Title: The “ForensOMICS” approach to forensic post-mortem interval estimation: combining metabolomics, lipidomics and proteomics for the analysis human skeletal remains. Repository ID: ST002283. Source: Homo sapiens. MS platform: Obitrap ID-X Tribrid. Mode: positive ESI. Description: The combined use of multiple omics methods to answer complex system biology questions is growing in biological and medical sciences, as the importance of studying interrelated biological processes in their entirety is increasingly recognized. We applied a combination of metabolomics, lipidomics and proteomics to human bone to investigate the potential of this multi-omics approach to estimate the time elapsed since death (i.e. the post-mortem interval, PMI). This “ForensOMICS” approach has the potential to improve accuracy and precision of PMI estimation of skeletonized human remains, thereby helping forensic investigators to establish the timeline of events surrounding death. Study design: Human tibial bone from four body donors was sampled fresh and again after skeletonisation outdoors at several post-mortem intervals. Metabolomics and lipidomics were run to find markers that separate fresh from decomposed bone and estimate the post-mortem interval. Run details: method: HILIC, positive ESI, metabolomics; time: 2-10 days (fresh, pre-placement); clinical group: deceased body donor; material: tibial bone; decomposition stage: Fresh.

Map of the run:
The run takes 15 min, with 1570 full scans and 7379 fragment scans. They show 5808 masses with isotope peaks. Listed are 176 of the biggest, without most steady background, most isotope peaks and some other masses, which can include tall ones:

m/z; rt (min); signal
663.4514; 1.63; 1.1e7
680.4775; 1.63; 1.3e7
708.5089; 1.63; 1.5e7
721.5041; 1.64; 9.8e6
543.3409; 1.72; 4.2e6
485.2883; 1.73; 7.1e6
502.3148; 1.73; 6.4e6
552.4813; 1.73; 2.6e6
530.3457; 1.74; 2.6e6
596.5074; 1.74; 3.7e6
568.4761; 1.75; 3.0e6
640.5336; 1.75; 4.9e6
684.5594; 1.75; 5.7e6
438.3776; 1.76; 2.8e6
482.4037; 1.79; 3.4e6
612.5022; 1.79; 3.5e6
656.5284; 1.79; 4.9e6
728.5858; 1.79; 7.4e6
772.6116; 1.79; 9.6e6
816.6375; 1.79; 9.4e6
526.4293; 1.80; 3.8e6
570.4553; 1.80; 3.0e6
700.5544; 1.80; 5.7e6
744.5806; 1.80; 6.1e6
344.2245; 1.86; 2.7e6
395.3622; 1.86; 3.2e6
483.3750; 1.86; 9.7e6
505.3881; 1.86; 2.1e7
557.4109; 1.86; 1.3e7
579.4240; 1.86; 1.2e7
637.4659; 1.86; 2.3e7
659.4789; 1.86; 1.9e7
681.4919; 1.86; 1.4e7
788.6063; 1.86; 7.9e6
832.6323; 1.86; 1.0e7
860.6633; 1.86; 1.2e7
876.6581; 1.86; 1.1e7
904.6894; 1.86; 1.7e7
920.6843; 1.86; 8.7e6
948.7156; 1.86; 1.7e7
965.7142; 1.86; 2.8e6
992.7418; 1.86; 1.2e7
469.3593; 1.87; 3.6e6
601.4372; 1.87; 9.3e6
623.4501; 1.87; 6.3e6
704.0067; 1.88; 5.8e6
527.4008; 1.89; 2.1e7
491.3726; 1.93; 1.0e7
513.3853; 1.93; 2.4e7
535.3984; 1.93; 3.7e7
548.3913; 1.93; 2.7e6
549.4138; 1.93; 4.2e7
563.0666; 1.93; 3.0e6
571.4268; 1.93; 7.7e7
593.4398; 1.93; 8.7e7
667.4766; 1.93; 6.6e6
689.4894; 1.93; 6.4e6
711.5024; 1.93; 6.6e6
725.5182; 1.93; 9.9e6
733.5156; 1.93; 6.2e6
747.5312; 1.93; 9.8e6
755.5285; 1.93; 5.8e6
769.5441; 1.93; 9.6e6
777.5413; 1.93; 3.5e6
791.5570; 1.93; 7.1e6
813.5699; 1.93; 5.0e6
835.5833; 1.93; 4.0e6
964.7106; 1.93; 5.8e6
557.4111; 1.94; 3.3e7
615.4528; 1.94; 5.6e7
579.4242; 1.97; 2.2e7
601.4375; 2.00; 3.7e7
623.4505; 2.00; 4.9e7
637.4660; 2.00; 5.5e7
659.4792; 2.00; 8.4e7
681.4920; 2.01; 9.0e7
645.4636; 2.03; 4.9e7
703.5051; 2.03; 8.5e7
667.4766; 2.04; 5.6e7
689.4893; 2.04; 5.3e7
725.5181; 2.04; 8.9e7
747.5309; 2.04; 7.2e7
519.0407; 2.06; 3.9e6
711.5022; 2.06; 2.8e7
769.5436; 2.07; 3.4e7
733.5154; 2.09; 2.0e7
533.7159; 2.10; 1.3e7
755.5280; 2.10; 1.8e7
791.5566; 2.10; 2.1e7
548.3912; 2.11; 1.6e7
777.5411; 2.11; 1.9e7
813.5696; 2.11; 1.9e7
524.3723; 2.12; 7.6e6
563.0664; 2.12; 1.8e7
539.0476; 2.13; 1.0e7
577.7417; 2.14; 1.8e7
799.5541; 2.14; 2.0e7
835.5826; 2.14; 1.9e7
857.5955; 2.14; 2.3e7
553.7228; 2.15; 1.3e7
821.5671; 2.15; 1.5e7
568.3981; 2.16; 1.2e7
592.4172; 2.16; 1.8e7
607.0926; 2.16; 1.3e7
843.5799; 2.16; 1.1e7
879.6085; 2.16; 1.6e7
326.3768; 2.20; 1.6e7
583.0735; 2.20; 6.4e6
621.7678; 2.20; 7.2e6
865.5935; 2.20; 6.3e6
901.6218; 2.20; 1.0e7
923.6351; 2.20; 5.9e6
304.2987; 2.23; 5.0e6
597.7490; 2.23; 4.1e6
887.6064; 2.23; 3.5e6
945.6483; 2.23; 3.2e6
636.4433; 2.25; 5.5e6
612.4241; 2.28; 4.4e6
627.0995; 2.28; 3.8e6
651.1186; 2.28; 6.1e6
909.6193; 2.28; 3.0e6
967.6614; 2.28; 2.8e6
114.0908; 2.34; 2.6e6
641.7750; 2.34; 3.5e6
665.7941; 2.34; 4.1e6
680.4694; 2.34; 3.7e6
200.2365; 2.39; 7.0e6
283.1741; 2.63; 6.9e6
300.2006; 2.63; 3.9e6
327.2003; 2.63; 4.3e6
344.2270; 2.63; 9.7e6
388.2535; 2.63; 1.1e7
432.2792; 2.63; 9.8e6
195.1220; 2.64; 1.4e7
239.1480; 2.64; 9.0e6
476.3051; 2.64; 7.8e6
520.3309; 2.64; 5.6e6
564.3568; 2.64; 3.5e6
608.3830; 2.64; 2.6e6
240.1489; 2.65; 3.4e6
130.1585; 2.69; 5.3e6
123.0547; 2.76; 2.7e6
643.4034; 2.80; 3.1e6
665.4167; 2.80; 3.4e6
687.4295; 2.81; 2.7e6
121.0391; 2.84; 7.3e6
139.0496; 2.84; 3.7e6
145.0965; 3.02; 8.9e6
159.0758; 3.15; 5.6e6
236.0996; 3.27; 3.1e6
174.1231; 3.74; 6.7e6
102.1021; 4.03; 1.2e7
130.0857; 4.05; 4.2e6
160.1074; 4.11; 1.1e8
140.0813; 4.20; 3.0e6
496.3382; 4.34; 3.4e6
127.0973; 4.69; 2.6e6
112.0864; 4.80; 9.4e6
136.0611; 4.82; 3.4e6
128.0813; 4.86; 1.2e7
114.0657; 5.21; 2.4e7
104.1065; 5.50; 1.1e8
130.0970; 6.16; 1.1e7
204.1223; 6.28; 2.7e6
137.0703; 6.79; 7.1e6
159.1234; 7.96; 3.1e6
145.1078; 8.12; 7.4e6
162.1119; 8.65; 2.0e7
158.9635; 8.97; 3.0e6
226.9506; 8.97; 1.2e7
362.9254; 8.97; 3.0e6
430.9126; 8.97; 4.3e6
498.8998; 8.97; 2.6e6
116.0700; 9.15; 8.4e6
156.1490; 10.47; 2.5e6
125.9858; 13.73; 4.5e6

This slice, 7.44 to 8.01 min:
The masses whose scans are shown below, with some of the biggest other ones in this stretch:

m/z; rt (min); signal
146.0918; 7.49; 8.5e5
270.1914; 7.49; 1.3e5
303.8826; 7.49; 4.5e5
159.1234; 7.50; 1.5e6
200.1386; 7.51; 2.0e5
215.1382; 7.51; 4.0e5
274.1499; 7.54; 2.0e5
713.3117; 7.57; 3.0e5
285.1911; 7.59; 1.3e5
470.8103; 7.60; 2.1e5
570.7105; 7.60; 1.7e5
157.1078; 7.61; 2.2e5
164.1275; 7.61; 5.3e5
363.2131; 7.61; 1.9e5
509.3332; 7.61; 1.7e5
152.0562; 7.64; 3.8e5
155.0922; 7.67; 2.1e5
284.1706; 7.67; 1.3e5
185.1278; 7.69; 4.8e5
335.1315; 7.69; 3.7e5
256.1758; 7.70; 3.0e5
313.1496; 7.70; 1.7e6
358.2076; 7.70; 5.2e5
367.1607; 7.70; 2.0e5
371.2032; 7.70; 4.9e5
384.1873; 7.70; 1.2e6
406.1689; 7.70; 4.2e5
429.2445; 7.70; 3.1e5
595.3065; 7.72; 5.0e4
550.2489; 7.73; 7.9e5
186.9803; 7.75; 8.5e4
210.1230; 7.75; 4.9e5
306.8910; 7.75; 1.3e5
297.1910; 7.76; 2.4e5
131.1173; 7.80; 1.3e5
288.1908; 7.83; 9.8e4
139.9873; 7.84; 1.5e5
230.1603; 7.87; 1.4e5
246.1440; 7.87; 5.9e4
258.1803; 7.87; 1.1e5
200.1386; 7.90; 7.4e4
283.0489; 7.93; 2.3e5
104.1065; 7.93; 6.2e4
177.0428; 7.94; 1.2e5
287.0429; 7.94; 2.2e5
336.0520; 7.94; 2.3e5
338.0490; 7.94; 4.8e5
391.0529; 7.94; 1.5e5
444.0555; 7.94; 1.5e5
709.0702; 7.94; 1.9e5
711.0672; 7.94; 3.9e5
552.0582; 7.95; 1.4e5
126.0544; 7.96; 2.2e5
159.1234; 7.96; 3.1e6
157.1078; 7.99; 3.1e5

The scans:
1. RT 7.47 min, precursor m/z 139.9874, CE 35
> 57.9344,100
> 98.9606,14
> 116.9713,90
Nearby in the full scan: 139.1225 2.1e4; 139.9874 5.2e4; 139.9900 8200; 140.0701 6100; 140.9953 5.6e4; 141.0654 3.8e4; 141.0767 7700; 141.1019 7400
Likely inorganic or metal-containing ion. (p = 0.80)

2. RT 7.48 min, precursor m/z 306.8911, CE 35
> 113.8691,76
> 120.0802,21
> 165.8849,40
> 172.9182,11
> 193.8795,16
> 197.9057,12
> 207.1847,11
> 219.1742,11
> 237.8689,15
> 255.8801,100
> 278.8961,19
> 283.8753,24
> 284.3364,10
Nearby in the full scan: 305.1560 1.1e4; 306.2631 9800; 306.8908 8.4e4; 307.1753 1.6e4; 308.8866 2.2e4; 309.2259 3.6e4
Likely inorganic or metal-containing ion. (p = 0.80)

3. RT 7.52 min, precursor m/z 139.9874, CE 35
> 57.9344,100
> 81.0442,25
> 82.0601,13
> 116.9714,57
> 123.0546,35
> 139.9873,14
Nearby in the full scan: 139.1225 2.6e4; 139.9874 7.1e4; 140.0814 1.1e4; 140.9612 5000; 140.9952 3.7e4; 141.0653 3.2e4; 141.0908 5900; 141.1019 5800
Likely inorganic or metal-containing ion. This scan alone may not settle the call. (p = 0.78)

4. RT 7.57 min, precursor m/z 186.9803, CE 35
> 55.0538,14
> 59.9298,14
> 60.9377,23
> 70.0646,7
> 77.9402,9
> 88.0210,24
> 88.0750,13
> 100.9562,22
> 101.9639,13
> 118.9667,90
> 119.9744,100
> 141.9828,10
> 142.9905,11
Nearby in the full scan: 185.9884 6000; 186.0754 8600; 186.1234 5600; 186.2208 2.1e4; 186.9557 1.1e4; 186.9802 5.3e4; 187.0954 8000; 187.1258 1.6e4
Likely inorganic or metal-containing ion. (p = 0.80)

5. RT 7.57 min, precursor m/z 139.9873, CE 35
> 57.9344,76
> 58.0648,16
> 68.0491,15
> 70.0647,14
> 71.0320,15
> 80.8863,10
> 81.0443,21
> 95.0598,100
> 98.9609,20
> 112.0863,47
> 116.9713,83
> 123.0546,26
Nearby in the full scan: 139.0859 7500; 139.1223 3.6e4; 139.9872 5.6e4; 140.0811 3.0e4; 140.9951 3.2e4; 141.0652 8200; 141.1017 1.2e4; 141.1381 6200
Likely inorganic or metal-containing ion. This scan alone may not settle the call. (p = 0.78)

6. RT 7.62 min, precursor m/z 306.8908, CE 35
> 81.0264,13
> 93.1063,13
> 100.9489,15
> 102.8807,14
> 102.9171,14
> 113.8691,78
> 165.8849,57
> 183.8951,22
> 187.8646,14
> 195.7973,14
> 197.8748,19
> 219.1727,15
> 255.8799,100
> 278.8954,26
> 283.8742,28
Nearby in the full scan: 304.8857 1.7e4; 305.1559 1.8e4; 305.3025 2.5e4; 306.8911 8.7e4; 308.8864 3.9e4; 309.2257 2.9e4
Likely inorganic or metal-containing ion. (p = 0.80)

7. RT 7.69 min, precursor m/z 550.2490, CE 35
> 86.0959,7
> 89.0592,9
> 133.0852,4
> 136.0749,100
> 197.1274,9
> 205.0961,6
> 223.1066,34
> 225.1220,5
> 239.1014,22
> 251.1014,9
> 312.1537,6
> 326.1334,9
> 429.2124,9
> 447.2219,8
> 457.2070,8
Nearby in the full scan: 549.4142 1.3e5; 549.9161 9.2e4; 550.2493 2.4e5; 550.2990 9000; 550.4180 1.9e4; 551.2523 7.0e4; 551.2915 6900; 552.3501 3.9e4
Likely formula C25H35N5O9 ([M+H]+, ion C25H36N5O9+). (p = 0.98).
Peak formulas, by exact mass:
- m/z 86.0959 C5H12N+
- m/z 89.0592 C4H9O2+
- m/z 133.0852 C6H13O3+
- m/z 136.0749 C8H10NO+
- m/z 197.1274 C10H17N2O2+
- m/z 205.0961 C11H13N2O2+
- m/z 223.1066 C11H15N2O3+
- m/z 225.1220 C11H17N2O3+
- m/z 239.1014 C11H15N2O4+
- m/z 251.1014 C12H15N2O4+
- m/z 312.1537 C14H22N3O5+
- m/z 326.1334 C14H20N3O6+
- m/z 447.2219 C22H31N4O6+
- m/z 457.2070 C23H29N4O6+ loss of C2H7NO3
Chance of each structure for C25H35N5O9 [M+H]+:
- CC(C)CC(NC(=O)C1CCC(=O)N1)C(=O)NC(CO)C(=O)NC(Cc1ccc(O)cc1)C(=O)NCC(=O)O (in silico) 0.12
- CCC(C)C(NC(=O)C1CCC(=O)N1)C(=O)NC(CO)C(=O)NC(Cc1ccc(O)cc1)C(=O)NCC(=O)O (in silico) 0.04
- none of these 0.84

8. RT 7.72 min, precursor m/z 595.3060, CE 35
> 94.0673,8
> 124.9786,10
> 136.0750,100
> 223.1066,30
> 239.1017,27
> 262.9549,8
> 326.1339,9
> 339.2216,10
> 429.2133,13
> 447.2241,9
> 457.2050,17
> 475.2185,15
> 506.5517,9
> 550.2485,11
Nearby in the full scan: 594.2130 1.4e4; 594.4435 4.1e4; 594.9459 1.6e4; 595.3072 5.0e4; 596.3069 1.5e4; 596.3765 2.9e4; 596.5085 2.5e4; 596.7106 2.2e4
Likely formula C27H39N5O9 ([M+NH4]+, ion C27H43N6O9+). (p = 0.95). Class: Polypeptides.
Peak formulas, by exact mass:
- m/z 136.0750 C8H10NO+
- m/z 223.1066 C11H15N2O3+
- m/z 339.2216 C13H31N4O6+
- m/z 550.2485 C25H36N5O9+ loss of C2H7N

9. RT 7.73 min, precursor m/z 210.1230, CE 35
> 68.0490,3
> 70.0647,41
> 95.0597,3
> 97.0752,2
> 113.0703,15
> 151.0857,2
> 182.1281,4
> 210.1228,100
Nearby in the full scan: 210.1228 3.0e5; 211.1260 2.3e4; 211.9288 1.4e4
Likely formula C10H15N3O2 ([M+H]+, ion C10H16N3O2+). (p = 0.89).
Peak formulas, by exact mass:
- m/z 68.0490 C4H6N+
- m/z 70.0647 C4H8N+
- m/z 95.0597 C5H7N2+
- m/z 97.0752 C5H9N2+
- m/z 113.0703 C5H9N2O+ loss of C5H7NO
- m/z 151.0857 C8H11N2O+ loss of C2H5NO
- m/z 182.1281 C9H16N3O+ loss of CO
- m/z 210.1228 C10H16N3O2+ (precursor)

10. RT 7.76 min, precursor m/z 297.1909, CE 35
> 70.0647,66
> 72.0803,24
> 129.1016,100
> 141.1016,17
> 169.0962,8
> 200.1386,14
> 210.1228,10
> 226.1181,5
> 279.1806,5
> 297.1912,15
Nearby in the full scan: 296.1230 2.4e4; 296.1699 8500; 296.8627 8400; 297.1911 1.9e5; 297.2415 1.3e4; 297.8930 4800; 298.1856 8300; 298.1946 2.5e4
Likely formula C14H24N4O3 ([M+H]+, ion C14H25N4O3+). (p = 0.99). Class: Carboxylic acids and derivatives.
Peak formulas, by exact mass:
- m/z 70.0647 C4H8N+
- m/z 72.0803 C4H10N+
- m/z 129.1016 C6H13N2O+
- m/z 141.1016 C7H13N2O+
- m/z 169.0962 C8H13N2O2+
- m/z 200.1386 C9H18N3O2+ loss of C5H7NO
- m/z 210.1228 C10H16N3O2+ loss of C4H9NO
- m/z 226.1181 C10H16N3O3+ loss of C4H9N
- m/z 279.1806 C14H23N4O2+ loss of H2O
- m/z 297.1912 C14H25N4O3+ (precursor)

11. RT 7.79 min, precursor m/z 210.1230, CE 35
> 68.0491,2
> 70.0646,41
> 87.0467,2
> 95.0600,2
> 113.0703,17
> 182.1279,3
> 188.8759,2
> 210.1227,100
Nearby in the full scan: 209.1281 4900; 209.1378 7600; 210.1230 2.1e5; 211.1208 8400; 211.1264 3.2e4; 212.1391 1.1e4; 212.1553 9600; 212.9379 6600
Likely formula C10H15N3O2 ([M+H]+, ion C10H16N3O2+). (p = 0.89).
Peak formulas, by exact mass:
- m/z 68.0491 C4H6N+
- m/z 70.0646 C4H8N+
- m/z 95.0600 C5H7N2+
- m/z 113.0703 C5H9N2O+ loss of C5H7NO
- m/z 182.1279 C9H16N3O+ loss of CO
- m/z 210.1227 C10H16N3O2+ (precursor)

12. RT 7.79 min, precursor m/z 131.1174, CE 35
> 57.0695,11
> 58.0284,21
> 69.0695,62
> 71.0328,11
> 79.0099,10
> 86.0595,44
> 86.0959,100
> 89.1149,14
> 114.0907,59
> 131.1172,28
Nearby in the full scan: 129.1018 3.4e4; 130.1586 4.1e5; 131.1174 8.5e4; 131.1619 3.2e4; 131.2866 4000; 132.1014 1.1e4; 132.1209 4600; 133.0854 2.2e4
Composition C6H15N2O+; not identified further. (p = 1.00).
Peak formulas, by exact mass:
- m/z 57.0695 C4H9+ loss of C2H6N2O
- m/z 58.0284 C2H4NO+ loss of C4H11N
- m/z 69.0695 C5H9+ loss of CH6N2O
- m/z 86.0595 C4H8NO+ loss of C2H7N
- m/z 86.0959 C5H12N+ loss of CH3NO
- m/z 114.0907 C6H12NO+ loss of NH3
- m/z 131.1172 C6H15N2O+ (precursor)

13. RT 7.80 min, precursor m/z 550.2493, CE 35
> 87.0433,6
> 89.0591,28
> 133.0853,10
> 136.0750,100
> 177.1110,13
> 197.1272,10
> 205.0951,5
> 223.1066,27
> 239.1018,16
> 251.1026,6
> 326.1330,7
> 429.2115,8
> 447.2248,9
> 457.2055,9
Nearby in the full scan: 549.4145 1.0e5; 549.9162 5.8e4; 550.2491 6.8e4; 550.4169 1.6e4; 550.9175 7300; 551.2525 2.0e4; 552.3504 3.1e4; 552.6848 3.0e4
Likely formula C25H35N5O9 ([M+H]+, ion C25H36N5O9+). (p = 0.91). Class: Polypeptides.
Peak formulas, by exact mass:
- m/z 87.0433 C4H7O2+
- m/z 89.0591 C4H9O2+
- m/z 133.0853 C6H13O3+
- m/z 136.0750 C8H10NO+
- m/z 177.1110 C8H17O4+
- m/z 197.1272 C10H17N2O2+
- m/z 223.1066 C11H15N2O3+
- m/z 239.1018 C11H15N2O4+
- m/z 326.1330 C14H20N3O6+
- m/z 429.2115 C22H29N4O5+
- m/z 457.2055 C23H29N4O6+ loss of C2H7NO3

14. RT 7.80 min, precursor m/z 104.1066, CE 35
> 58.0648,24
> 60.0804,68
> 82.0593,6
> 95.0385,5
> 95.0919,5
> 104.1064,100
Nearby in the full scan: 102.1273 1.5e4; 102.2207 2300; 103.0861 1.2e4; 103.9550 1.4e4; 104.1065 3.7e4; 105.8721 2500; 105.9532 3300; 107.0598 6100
Composition C5H14NO+; not identified further. (p = 1.00).
Peak formulas, by exact mass:
- m/z 58.0648 C3H8N+ loss of C2H6O
- m/z 60.0804 C3H10N+ loss of C2H4O
- m/z 104.1064 C5H14NO+ (precursor)

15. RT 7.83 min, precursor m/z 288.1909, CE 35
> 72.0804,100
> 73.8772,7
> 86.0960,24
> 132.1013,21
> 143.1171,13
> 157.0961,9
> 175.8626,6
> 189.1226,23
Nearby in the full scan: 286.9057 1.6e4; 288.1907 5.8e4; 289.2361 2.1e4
Likely formula C13H25N3O4 ([M+H]+, ion C13H26N3O4+). (p = 0.98).
Peak formulas, by exact mass:
- m/z 72.0804 C4H10N+
- m/z 86.0960 C5H12N+
- m/z 132.1013 C6H14NO2+
- m/z 143.1171 C7H15N2O+
- m/z 157.0961 C7H13N2O2+
- m/z 189.1226 C8H17N2O3+ loss of C5H9NO
Chance of each structure for C13H25N3O4 [M+H]+:
- Val-Gly-Ile, CCC(C)C(NC(=O)CNC(=O)C(N)C(C)C)C(=O)O 0.36
- Val-Gly-Leu, CC(C)CC(NC(=O)CNC(=O)C(N)C(C)C)C(=O)O 0.09
- none of these 0.55

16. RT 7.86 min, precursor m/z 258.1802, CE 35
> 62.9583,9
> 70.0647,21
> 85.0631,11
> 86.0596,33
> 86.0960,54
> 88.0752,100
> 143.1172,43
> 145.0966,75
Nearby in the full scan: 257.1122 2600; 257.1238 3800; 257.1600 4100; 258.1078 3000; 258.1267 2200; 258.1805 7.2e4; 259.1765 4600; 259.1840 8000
Likely formula C12H23N3O3 ([M+H]+, ion C12H24N3O3+). (p = 0.93).
Peak formulas, by exact mass:
- m/z 70.0647 C4H8N+
- m/z 86.0596 C4H8NO+
- m/z 86.0960 C5H12N+
- m/z 88.0752 C4H10NO+
- m/z 143.1172 C7H15N2O+
- m/z 145.0966 C6H13N2O2+
Chance of each structure for C12H23N3O3 [M+H]+:
- CC(C)CC(N)C(=O)NCC(=O)N1CCOCC1 (in silico) 0.14
- 2-amino-3-methyl-N-(2-morpholin-4-yl-2-oxoethyl)pentanamide, CCC(C)C(N)C(=O)NCC(=O)N1CCOCC1 0.04
- none of these 0.82

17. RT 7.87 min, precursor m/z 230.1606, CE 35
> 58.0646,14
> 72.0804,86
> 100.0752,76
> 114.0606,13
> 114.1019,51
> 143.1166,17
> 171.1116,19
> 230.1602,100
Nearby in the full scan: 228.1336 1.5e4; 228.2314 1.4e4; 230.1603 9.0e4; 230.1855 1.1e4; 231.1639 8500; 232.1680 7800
Likely formula C9H19N5O2 ([M+H]+, ion C9H20N5O2+). (p = 0.94).
Peak formulas, by exact mass:
- m/z 58.0646 C3H8N+
- m/z 72.0804 C4H10N+
- m/z 100.0752 C5H10NO+
- m/z 114.1019 C5H12N3+
- m/z 143.1166 C7H15N2O+ loss of C2H5N3O
- m/z 171.1116 C8H15N2O2+ loss of CH5N3
- m/z 230.1602 C9H20N5O2+ (precursor)
Chance of each structure for C9H19N5O2 [M+H]+:
- CC(NC=O)C(=O)NCCCCNC(=N)N (in silico) 0.16
- none of these 0.84

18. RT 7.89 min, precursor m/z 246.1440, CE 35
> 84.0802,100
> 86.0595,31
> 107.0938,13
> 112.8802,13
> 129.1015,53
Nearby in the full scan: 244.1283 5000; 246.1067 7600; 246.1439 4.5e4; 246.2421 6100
Composition C10H20N3O4+; not identified further. (p = 0.99).
Peak formulas, by exact mass:
- m/z 84.0802 C5H10N+
- m/z 86.0595 C4H8NO+
- m/z 129.1015 C6H13N2O+

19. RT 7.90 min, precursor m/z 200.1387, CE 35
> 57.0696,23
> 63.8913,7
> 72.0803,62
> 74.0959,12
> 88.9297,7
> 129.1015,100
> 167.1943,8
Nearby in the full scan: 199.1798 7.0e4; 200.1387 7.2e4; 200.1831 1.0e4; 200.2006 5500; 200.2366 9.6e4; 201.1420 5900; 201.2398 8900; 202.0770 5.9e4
Composition C9H18N3O2+; not identified further. (p = 0.98).
Peak formulas, by exact mass:
- m/z 57.0696 C4H9+
- m/z 72.0803 C4H10N+
- m/z 74.0959 C4H12N+
- m/z 129.1015 C6H13N2O+ loss of C3H5NO

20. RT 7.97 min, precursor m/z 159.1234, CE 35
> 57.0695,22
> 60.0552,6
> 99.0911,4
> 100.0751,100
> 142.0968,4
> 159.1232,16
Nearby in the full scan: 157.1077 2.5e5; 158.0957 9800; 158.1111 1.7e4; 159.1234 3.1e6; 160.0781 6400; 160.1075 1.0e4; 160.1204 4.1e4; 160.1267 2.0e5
Likely formula C6H14N4O ([M+H]+, ion C6H15N4O+). (p = 0.99).
Peak formulas, by exact mass:
- m/z 57.0695 C4H9+
- m/z 99.0911 C5H11N2+ loss of CH4N2O
- m/z 100.0751 C5H10NO+ loss of CH5N3
- m/z 142.0968 C6H12N3O+ loss of NH3
- m/z 159.1232 C6H15N4O+ (precursor)

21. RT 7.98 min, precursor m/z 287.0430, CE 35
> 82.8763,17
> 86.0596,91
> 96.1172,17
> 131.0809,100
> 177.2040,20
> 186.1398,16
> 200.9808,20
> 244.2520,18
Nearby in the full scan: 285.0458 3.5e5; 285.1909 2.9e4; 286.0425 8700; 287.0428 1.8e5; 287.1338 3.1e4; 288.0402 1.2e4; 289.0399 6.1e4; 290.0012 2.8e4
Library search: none. Formula: undetermined.

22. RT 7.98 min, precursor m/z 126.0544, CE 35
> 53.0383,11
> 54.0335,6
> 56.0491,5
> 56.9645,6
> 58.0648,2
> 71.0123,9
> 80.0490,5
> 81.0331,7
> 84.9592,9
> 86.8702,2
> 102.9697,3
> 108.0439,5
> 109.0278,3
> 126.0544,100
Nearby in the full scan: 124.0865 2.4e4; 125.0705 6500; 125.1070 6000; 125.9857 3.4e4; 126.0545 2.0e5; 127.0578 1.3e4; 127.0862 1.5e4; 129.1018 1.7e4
Likely formula C6H7NO2 ([M+H]+, ion C6H8NO2+). (p = 0.76).
Peak formulas, by exact mass:
- m/z 53.0383 C4H5+ loss of C2H3NO2
- m/z 54.0335 C3H4N+ loss of C3H4O2
- m/z 56.0491 C3H6N+ loss of C3H2O2
- m/z 71.0123 C3H3O2+ loss of C3H5N
- m/z 80.0490 C5H6N+ loss of CH2O2
- m/z 81.0331 C5H5O+ loss of CH3NO
- m/z 108.0439 C6H6NO+ loss of H2O
- m/z 109.0278 C6H5O2+ loss of NH3
- m/z 126.0544 C6H8NO2+ (precursor)
Chance of each structure for C6H7NO2 [M+H]+:
- 2-methyl-4H-1,4-oxazepin-5-one, CC1=CNC(=O)C=CO1 0.05
- 5-hydroxy-2-methyl-3H-pyridin-4-one, CC1=NC=C(O)C(=O)C1 0.04
- 5-hydroxy-6-methyl-3H-pyridin-4-one, CC1=C(O)C(=O)CC=N1 0.03
- none of these 0.88

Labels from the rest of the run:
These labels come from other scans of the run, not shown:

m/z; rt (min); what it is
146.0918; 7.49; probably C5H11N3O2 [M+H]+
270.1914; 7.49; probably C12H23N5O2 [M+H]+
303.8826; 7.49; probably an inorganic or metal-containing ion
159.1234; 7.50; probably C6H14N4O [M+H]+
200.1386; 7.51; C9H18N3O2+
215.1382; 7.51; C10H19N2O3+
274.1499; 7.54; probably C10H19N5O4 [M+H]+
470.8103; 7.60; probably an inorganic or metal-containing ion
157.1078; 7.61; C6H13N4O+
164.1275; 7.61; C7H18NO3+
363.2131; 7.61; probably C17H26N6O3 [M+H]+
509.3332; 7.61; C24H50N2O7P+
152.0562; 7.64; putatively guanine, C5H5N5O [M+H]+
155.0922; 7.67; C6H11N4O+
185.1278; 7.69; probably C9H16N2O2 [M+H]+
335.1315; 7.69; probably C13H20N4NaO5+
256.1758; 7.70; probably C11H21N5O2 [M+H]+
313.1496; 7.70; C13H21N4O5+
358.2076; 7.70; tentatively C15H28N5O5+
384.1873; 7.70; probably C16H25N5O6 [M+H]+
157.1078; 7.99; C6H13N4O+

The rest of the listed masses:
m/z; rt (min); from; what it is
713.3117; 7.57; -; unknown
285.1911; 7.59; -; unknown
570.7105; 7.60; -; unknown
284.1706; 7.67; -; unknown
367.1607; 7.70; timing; probably [M+H-NH3]+ of the molecule that gives 384.1873 (C16H25N5O6)
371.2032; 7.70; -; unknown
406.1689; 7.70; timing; probably [M+Na]+ of the molecule that gives 384.1873 (C16H25N5O6)
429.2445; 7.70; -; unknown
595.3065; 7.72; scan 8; probably C27H39N5O9 [M+NH4]+
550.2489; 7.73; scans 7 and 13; probably C25H35N5O9 [M+H]+
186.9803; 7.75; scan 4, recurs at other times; probably an inorganic or metal-containing ion (perhaps background, or a peak's tail)
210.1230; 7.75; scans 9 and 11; probably C10H15N3O2 [M+H]+
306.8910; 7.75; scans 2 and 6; probably an inorganic or metal-containing ion
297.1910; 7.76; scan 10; probably C14H24N4O3 [M+H]+
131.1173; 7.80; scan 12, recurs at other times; C6H15N2O+ (perhaps background, or a peak's tail)
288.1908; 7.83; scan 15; probably C13H25N3O4 [M+H]+
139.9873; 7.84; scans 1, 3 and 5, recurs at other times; probably an inorganic or metal-containing ion (perhaps background, or a peak's tail)
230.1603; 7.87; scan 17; probably C9H19N5O2 [M+H]+
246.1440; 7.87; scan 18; C10H20N3O4+
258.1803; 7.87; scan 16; probably C12H23N3O3 [M+H]+
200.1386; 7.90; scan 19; C9H18N3O2+
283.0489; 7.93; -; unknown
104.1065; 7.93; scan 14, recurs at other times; C5H14NO+ (perhaps background, or a peak's tail)
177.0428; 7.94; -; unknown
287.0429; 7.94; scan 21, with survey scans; probably an isotope peak of 285.0459
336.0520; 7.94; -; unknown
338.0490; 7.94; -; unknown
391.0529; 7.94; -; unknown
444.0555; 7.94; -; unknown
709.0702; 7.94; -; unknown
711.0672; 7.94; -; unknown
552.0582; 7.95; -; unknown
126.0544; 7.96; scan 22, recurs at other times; probably C6H7NO2 [M+H]+ (perhaps background, or a peak's tail)
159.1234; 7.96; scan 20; probably C6H14N4O [M+H]+

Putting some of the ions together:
- At 7.70 min, 3 masses probably come from one molecule, C16H25N5O6: 384.1873 [M+H]+, 406.1689 [M+Na]+ and 367.1607 [M+H-NH3]+.